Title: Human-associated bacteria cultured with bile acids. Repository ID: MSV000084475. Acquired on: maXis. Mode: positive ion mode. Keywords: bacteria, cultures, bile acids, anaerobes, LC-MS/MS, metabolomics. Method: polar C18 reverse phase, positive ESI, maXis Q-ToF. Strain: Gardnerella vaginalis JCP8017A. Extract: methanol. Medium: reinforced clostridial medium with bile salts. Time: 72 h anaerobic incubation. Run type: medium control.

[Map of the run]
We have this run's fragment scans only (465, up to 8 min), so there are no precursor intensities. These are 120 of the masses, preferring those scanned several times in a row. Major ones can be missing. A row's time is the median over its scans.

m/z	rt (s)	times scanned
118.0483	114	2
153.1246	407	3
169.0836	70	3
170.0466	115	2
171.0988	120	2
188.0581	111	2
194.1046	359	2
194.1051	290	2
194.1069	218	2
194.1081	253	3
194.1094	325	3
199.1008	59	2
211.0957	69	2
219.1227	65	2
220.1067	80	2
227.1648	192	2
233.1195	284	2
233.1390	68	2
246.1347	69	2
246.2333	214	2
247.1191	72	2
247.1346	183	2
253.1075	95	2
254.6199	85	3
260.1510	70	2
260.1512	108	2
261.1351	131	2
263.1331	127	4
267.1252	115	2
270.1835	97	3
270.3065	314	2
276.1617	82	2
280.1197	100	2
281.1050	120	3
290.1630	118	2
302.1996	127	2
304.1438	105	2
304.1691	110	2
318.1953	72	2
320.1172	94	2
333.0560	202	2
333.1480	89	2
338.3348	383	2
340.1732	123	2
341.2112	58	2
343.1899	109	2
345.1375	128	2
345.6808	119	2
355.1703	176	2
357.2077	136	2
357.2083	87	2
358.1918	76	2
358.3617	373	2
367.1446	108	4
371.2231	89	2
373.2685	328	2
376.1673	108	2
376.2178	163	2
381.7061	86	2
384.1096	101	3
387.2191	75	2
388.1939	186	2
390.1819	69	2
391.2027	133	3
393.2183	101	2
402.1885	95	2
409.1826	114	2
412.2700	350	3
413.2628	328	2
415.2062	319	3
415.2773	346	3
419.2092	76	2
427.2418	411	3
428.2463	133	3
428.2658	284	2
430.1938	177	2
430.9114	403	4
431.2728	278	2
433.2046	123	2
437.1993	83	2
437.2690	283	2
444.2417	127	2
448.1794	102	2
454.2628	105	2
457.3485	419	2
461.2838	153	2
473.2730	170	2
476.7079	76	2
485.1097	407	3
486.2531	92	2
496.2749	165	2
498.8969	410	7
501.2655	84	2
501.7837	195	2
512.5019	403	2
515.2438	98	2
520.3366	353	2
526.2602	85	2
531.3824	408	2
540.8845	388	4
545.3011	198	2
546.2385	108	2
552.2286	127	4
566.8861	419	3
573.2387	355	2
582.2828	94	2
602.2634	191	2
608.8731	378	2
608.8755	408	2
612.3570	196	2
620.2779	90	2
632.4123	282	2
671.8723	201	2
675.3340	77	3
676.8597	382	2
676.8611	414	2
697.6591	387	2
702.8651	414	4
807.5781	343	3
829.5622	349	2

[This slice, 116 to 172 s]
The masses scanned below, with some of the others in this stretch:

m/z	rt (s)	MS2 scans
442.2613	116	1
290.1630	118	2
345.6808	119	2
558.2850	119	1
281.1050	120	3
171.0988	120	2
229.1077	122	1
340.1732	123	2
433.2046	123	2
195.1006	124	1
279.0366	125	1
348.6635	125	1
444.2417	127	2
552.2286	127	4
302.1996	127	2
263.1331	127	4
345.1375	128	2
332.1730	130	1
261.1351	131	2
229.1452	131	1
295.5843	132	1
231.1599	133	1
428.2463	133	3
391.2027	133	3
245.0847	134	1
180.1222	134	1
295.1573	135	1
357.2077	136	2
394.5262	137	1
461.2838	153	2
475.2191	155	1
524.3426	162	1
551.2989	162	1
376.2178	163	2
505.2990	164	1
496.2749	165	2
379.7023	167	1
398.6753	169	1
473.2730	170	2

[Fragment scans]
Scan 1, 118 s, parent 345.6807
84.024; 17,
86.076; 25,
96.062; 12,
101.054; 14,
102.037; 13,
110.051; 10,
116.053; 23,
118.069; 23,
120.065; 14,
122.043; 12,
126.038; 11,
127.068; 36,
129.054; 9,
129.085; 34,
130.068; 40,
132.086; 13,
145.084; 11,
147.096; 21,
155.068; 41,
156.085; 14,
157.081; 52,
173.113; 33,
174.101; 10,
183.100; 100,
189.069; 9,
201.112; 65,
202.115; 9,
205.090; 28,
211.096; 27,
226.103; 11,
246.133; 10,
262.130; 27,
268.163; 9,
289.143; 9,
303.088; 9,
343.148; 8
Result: Small ions: 120.065 C4H10NO3+.

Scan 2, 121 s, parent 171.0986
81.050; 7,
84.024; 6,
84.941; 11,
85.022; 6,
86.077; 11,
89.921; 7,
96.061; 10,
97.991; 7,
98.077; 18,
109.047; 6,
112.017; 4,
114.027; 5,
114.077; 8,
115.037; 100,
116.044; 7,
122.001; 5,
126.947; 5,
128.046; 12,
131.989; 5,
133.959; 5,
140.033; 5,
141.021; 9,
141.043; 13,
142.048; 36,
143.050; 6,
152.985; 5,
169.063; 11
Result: Tentative composition C7H16NaO3+.

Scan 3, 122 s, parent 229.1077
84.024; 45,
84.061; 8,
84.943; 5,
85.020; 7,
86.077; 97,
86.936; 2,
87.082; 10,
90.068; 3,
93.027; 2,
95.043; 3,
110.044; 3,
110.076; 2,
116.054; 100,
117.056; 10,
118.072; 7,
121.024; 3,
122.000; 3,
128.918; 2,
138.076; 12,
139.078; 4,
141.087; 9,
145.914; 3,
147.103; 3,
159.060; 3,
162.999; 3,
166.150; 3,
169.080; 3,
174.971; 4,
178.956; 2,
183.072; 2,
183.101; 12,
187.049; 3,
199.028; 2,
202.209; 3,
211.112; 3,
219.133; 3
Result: Tentative composition C11H17O5+. This spectrum alone may not be enough to confirm it. Much of the strong signal is not assigned to this ion.

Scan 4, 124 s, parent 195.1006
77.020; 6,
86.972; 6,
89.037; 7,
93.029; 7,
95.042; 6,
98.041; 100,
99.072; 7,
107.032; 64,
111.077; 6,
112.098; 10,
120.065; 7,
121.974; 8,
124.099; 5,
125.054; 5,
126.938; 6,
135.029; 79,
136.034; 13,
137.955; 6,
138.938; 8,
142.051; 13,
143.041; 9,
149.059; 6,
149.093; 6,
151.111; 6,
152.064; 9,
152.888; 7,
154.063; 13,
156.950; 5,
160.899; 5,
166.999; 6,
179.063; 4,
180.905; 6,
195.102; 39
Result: Tentative composition C11H15O3+. This scan alone may not settle the call. Much of the strong signal is not assigned to this ion.

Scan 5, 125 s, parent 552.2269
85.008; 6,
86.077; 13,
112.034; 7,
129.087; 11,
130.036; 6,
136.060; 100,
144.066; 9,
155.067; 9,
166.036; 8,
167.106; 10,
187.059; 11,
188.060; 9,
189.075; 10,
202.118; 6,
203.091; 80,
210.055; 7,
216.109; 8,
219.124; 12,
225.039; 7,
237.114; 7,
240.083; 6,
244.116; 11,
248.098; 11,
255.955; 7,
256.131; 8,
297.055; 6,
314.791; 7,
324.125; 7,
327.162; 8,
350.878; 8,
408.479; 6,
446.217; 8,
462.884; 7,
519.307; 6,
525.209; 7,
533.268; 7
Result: Tentative composition C23H38NO14+. This scan alone may not settle the call. (p = 0.72).
Peaks:
- 225.039 = C10H9O6+
- 219.124 = C10H19O5+
- 210.055 = C13H8NO2+
- 203.091 = C9H15O5+
- 189.075 = C8H13O5+
- 187.059 = C8H11O5+
- 166.036 = C4H8NO6+
- 144.066 = C6H10NO3+
- 136.060 = C4H10NO4+

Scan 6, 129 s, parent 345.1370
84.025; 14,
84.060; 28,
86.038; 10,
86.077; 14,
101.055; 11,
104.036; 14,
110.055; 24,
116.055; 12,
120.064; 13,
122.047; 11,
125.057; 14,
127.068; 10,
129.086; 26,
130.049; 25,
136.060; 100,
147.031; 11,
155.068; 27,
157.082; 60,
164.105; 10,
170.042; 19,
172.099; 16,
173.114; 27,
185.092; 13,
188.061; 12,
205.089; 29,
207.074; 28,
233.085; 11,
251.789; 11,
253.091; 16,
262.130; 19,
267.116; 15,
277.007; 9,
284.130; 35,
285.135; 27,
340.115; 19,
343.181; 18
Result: Small ions: 130.049 C5H8NO3+.

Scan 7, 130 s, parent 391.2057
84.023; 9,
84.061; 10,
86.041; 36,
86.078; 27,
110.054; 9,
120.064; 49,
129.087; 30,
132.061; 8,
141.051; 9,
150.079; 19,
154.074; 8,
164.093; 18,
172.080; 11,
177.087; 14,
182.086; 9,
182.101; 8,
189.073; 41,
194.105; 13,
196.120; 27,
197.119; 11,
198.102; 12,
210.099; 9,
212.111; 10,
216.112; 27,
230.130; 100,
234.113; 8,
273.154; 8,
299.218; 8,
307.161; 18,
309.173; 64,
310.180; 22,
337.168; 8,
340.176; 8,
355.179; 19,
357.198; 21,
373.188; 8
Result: Tentative composition C17H31N2O8+. This scan alone may not settle the call.

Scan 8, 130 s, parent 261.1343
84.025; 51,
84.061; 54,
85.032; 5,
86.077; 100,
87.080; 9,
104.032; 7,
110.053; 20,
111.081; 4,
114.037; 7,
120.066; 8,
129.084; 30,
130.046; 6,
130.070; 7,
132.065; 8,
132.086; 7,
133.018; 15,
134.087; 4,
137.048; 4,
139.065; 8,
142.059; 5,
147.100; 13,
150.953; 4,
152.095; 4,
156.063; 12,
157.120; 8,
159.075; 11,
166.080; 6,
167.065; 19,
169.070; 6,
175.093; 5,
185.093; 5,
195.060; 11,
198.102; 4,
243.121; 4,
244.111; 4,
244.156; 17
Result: Unknown.

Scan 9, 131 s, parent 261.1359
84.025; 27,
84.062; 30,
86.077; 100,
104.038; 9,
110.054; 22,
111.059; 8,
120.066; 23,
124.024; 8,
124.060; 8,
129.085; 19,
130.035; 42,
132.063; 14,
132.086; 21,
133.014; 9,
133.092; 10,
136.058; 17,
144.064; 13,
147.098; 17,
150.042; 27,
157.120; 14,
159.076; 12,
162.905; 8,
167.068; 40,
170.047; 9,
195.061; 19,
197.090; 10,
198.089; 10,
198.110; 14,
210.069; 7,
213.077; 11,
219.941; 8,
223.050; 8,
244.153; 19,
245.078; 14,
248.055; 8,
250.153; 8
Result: Unknown.

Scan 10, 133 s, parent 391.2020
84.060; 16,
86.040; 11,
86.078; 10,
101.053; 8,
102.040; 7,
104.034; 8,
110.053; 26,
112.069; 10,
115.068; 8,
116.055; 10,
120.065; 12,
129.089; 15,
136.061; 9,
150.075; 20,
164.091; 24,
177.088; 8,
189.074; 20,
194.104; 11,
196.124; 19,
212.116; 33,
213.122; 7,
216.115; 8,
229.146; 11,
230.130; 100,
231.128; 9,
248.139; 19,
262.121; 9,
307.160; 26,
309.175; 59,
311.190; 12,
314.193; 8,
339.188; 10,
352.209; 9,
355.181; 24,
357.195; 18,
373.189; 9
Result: Mass differences fit 2 H2O to 355.181. Small ions: 120.065 C4H10NO3+, 104.034 C3H6NO3+.

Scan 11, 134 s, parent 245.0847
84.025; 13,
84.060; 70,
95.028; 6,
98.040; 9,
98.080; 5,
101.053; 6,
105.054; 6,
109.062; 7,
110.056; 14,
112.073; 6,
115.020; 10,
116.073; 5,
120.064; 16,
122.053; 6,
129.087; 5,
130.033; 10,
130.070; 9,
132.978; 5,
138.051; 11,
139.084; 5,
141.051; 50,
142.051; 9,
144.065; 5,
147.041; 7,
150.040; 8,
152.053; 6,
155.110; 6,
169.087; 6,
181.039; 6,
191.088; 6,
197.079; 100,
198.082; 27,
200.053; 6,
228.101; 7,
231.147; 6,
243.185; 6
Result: Small ions: 105.054 C4H9O3+.

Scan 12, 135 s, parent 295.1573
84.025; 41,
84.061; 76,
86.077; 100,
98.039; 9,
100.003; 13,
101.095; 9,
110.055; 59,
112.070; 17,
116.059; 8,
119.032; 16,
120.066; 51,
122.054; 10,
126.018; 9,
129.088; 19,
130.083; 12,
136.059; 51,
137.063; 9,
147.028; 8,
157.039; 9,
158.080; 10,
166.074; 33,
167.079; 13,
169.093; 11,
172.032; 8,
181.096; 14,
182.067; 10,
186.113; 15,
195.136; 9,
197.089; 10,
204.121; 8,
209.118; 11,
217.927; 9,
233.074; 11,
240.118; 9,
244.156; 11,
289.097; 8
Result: No confident match or formula.

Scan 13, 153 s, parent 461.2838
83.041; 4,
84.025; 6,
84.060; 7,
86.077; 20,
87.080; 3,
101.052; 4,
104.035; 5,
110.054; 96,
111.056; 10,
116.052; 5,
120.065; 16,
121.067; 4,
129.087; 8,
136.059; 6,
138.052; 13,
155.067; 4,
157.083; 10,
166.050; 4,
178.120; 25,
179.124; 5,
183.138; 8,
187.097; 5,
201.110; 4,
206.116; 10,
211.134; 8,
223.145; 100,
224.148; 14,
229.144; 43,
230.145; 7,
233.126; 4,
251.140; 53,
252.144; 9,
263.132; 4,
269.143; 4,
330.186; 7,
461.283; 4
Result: Small ions: 120.065 C4H10NO3+, 104.035 C3H6NO3+.

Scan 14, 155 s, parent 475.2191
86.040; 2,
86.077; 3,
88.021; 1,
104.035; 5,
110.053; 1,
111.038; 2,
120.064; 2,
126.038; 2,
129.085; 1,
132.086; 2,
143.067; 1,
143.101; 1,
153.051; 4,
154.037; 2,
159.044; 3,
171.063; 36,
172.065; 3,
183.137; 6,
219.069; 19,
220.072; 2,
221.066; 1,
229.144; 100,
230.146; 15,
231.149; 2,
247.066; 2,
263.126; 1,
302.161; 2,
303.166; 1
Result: Tentative composition C20H35N4O7S+. This scan alone may not settle the call. (p = 0.58).
Peaks:
- 171.063 = C6H9N3O3+•
- 153.051 = C3H9N2O5+

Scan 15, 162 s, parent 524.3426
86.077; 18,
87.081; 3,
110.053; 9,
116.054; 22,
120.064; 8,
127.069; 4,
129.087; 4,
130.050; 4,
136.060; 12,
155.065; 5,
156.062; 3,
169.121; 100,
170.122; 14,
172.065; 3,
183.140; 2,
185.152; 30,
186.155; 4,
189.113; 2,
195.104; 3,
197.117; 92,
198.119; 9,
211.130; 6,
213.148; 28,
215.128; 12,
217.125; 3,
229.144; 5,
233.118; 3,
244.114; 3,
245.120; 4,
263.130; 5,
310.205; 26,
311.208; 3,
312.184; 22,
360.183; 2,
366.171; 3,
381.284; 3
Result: Tentatively CC(C)CC(NC(=O)C(N)C(C)C)C(=O)N1CCCC1C(=O)NC(C(=O)N1CCCC1C(=O)O)C(C)C or a related isomer (C26H45N5O6, [M+H]+). (p = 0.51). Likely class: Polypeptides. This scan alone may not settle the call.
Peaks:
- 263.130 = C16H15N4+
- 213.148 = C12H21O3+
- 197.117 = C11H17O3+
- 136.060 = C4H10NO4+
Possible structures for C26H45N5O6 [M+H]+ (probability):
- CC(C)CC(NC(=O)C(N)C(C)C)C(=O)N1CCCC1C(=O)NC(C(=O)N1CCCC1C(=O)O)C(C)C 36%
- CCC(C)C(NC(=O)C(N)C(C)C)C(=O)N1CCCC1C(=O)NC(C(=O)N1CCCC1C(=O)O)C(C)C (in silico) 4%
- not listed 60%

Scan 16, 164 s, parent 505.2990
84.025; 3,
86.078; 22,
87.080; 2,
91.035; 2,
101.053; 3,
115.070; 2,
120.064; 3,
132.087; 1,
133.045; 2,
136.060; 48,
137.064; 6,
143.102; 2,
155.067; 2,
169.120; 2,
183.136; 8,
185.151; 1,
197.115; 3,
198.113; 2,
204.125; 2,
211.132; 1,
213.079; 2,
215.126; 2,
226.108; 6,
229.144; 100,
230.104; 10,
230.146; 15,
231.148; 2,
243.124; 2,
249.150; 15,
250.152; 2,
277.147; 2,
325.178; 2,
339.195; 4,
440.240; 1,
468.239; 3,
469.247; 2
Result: Tentative composition C26H41N4O6+. This scan alone may not settle the call. (p = 0.59).
Peaks:
- 339.195 = C22H27O3+
- 249.150 = C15H21O3+
- 226.108 = C11H16NO4+
- 136.060 = C4H10NO4+

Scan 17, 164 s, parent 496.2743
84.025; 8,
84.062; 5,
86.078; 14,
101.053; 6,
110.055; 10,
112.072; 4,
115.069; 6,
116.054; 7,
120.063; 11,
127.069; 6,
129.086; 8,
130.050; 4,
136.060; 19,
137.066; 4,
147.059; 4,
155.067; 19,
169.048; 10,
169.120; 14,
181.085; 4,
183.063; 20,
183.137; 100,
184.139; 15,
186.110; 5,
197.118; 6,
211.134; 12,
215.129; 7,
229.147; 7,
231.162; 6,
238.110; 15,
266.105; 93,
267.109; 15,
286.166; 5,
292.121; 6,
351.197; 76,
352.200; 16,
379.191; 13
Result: Ion C23H38N5O7+, likely [M+H]+ of C23H37N5O7; structure open. (p = 0.84). Likely class: Polypeptides. This scan alone may not settle the call.
Peaks:
- 379.191 = C22H25N3O3+•
- 211.134 = C12H19O3+
- 197.118 = C11H17O3+
- 183.063 = C7H9N3O3+•
- 169.048 = C6H7N3O3+•
- 136.060 = C4H10NO4+
Possible structures for C23H37N5O7 [M+H]+ (probability):
- CCC(C)C(NC(=O)C1CCCN1C(=O)CNC(=O)C1CCC(=O)N1)C(=O)NC(C(=O)O)C(C)C (in silico) 12%
- CC(C)CC(NC(=O)C1CCCN1C(=O)CNC(=O)C1CCC(=O)N1)C(=O)NC(C(=O)O)C(C)C (in silico) 3%
- not listed 85%

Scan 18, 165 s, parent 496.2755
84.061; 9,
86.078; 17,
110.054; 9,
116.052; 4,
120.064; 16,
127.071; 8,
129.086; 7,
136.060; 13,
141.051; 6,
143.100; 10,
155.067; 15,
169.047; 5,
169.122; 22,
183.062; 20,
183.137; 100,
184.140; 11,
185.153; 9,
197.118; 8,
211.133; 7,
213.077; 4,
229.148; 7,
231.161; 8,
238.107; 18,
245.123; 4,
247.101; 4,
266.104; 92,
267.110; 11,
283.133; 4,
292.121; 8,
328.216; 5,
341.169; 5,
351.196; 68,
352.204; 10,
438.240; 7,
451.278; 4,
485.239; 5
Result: Ion C23H38N5O7+, likely [M+H]+ of C23H37N5O7; structure open. This scan alone may not settle the call. (p = 0.70).
Peaks:
- 352.204 = C21H26N3O2+
- 351.196 = C21H25N3O2+•
- 245.123 = C9H17N4O4+
- 238.107 = C12H16NO4+
- 231.161 = C13H19N4+
- 211.133 = C12H19O3+
- 197.118 = C11H17O3+
- 183.137 = C11H19O2+
- 183.062 = C4H11N2O6+
- 169.122 = C10H17O2+
- 155.067 = C3H11N2O5+
- 141.051 = C2H9N2O5+
- 136.060 = C4H10NO4+

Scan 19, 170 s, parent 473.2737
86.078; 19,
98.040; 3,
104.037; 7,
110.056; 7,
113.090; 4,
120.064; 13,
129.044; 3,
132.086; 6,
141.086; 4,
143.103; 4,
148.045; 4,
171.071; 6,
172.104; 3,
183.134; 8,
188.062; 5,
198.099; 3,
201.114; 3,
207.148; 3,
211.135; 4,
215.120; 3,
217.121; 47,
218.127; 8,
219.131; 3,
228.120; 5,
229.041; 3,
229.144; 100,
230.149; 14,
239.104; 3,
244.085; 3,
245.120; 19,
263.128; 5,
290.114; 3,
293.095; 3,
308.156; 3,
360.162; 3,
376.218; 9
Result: Tentative composition C25H37N4O5+. This scan alone may not settle the call. (p = 0.73).
Peaks:
- 263.128 = C15H19O4+
- 245.120 = C18H15N+•
- 217.121 = C14H17O2+
Possible structures for C25H36N4O5 [M+H]+ (probability):
- CCC(C)C(NC(=O)C1CCCN1C(=O)C(Cc1ccccc1)NC(=O)C1CCCN1)C(=O)O (in silico) 12%
- not listed 88%

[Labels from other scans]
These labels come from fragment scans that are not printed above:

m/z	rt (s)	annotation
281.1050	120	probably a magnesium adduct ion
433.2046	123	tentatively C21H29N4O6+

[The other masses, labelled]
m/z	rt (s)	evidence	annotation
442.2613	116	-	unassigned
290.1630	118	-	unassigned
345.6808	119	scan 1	unassigned
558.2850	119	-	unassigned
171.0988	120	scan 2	tentatively C7H16NaO3+
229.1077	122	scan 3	tentatively C11H17O5+ (the spectrum may be mixed)
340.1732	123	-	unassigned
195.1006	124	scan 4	tentatively C11H15O3+ (the spectrum may be mixed)
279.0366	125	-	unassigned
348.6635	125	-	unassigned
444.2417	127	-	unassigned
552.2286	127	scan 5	tentatively C23H38NO14+
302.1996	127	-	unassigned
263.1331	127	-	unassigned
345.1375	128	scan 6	unassigned
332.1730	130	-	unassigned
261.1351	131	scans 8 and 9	unassigned
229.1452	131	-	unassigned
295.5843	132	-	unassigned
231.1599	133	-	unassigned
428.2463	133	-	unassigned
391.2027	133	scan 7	tentatively C17H31N2O8+
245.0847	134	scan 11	unassigned
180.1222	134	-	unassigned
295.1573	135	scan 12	unassigned
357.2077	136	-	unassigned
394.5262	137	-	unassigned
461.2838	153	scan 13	unassigned
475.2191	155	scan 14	tentatively C20H35N4O7S+
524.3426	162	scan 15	tentatively CC(C)CC(NC(=O)C(N)C(C)C)C(=O)N1CCCC1C(=O)NC(C(=O)N1CCCC1C(=O)O)C(C)C or an isomer, C26H45N5O6 [M+H]+
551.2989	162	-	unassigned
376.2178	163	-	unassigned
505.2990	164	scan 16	tentatively C26H41N4O6+
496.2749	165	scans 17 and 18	probably C23H37N5O7 [M+H]+
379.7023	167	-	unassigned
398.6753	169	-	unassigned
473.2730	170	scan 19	tentatively C25H37N4O5+